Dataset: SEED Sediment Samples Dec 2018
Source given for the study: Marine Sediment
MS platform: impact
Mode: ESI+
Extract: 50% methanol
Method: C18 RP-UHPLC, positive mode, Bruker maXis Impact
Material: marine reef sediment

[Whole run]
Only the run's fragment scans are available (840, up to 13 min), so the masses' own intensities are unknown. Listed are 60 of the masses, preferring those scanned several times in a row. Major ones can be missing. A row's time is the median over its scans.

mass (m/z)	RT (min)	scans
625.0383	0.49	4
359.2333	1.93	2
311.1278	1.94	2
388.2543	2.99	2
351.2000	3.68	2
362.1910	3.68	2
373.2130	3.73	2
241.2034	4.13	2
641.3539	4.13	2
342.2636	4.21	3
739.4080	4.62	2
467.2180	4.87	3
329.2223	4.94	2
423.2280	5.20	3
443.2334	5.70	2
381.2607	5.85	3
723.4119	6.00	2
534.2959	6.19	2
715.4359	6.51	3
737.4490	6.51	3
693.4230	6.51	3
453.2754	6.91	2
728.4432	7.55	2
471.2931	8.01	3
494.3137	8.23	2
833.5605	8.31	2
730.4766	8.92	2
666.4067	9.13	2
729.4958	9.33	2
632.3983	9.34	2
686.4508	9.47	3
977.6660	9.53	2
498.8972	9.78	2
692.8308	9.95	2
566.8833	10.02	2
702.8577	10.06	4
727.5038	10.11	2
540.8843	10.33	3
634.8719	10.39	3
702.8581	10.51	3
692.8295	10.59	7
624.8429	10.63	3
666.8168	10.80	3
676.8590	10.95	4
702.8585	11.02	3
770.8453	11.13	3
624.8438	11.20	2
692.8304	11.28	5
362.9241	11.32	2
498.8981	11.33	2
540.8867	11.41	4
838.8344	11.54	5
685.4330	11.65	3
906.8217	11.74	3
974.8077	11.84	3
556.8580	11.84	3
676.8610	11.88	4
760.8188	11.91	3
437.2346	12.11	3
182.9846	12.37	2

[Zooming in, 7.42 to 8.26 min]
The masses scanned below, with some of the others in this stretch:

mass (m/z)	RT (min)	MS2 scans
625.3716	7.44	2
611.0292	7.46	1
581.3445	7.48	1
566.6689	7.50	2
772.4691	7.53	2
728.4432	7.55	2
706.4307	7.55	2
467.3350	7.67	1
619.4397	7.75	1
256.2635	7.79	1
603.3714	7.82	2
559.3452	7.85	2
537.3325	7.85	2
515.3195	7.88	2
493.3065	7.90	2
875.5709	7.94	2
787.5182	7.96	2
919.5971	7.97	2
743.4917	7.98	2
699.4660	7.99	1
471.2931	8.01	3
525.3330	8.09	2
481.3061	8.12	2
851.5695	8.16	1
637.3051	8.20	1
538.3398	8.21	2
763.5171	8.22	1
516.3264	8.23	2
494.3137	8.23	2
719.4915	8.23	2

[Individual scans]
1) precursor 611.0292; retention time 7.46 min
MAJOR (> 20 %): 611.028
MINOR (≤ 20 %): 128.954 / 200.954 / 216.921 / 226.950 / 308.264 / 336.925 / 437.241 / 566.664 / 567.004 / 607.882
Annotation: Reads as inorganic or metal-containing ion. Estimated probability 0.65.

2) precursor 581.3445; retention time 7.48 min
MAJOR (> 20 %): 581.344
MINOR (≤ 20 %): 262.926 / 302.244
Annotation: Best ion formula, uncertain: C33H54ClO4S+. A better scan would help confirm this.

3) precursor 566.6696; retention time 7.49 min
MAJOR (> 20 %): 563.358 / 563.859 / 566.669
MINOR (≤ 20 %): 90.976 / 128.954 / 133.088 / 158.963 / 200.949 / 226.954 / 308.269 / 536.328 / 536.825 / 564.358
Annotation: Reads as inorganic or metal-containing ion. Estimated probability 0.80.

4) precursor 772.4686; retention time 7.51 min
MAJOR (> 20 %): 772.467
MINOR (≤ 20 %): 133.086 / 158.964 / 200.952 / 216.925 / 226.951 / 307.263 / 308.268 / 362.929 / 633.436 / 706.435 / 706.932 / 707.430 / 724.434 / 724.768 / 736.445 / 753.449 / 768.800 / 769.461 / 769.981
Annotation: Losses from the precursor: 2 H2O to 736.445. Small ions: 133.086 C6H13O3+. Possible markers: 133.086 (polyethylene glycol unit).

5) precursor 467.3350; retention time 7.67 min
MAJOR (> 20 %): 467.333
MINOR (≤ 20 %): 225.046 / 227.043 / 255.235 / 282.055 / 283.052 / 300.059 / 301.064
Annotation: Reads as siloxane background ion. A better scan would help confirm this. Estimated probability 0.93.

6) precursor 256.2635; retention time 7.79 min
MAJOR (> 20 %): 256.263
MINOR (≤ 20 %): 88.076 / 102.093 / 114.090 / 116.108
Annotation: [M+H]+ of C16H33NO; a weak lead is Palmitamide, CCCCCCCCCCCCCCCC(N)=O or something close to it.

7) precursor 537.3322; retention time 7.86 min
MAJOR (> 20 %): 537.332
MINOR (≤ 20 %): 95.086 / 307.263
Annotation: Best ion formula, uncertain: C32H45N2O5+. Estimated probability 0.54.
Annotated peaks: 537.332 C32H45N2O5+ precursor; 307.263 C20H35O2+; 95.086 C7H11+

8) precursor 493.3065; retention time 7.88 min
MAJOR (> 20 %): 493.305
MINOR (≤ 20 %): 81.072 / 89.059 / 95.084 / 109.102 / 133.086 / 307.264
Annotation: Best ion formula, uncertain: C30H41N2O4+. A better scan would help confirm this.

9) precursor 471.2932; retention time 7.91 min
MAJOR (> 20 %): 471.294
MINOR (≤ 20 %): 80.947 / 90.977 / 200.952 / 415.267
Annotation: Best ion formula, uncertain: C25H43O8+. A better scan would help confirm this.

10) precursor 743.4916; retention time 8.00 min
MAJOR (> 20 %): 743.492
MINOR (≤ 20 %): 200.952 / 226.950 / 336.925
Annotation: The ion is C38H72NaO12+. This ion alone may not settle the call.

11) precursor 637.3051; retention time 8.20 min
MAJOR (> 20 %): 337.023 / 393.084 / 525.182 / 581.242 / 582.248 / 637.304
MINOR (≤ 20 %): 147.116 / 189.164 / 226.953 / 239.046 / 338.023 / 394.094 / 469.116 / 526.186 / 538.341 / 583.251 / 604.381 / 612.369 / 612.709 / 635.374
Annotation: Best ion formula, uncertain: C33H51O8P2+. Estimated probability 0.58.
Possible structures for C33H50O8P2 [M+H]+ (probability): CC(C)(C)c1ccc(OP2(=O)OCC3(CO2)COP(=O)(Oc2ccc(C(C)(C)C)cc2C(C)(C)C)OC3)c(C(C)(C)C)c1 (0.47); something else (0.53)
Annotated peaks: 637.304 C33H51O8P2+ precursor; 581.242 C29H43O8P2+; 469.116 C21H27O8P2+; 337.023 C11H15O8P2+; 239.046 C11H12O4P+; 147.116 C11H15+

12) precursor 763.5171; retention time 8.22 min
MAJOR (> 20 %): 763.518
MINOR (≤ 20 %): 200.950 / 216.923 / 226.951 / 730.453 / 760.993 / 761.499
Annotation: Best ion formula, uncertain: C38H76NaO13+. A better scan would help confirm this.

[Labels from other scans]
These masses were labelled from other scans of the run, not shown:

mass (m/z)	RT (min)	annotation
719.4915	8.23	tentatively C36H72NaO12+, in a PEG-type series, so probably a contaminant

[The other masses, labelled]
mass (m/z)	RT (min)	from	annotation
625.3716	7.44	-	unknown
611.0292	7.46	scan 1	probably an inorganic or metal-containing ion
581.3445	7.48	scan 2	tentatively C33H54ClO4S+
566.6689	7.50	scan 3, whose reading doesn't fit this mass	unknown
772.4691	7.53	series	probably an ethoxylated polymer, in a series 44.026 Da apart in neutral mass
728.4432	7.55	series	probably an ethoxylated polymer, in a series 44.026 Da apart in neutral mass
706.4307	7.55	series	probably an ethoxylated polymer, in a series 44.026 Da apart in neutral mass
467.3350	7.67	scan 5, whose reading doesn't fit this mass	unknown
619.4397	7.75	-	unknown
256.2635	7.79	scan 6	tentatively Palmitamide or an isomer, C16H33NO [M+H]+, usually a lab contaminant
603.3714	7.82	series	probably an ethoxylated polymer, in a series 44.026 Da apart in neutral mass
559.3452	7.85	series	probably an ethoxylated polymer, in a series 44.026 Da apart in neutral mass
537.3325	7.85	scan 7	tentatively C32H45N2O5+
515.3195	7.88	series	probably an ethoxylated polymer, in a series 44.026 Da apart in neutral mass
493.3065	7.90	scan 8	tentatively C30H41N2O4+
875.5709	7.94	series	probably an ethoxylated polymer, in a series 44.026 Da apart in neutral mass
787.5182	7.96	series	probably an ethoxylated polymer, in a series 44.026 Da apart in neutral mass
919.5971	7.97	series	probably an ethoxylated polymer, in a series 44.026 Da apart in neutral mass
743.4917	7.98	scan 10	probably C38H72NaO12+, in a PEG-type series, so probably a contaminant
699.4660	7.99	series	probably an ethoxylated polymer, in a series 44.026 Da apart in neutral mass
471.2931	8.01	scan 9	tentatively C25H43O8+, in a PEG-type series, so probably a contaminant
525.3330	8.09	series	probably an ethoxylated polymer, in a series 44.026 Da apart in neutral mass
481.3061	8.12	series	probably an ethoxylated polymer, in a series 44.026 Da apart in neutral mass
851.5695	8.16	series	probably an ethoxylated polymer, in a series 44.026 Da apart in neutral mass
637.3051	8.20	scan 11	tentatively C33H51O8P2+
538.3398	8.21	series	probably an ethoxylated polymer, in a series 44.026 Da apart in neutral mass
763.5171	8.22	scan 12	tentatively C38H76NaO13+, in a PEG-type series, so probably a contaminant
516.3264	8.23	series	probably an ethoxylated polymer, in a series 44.026 Da apart in neutral mass
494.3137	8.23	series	probably an ethoxylated polymer, in a series 44.026 Da apart in neutral mass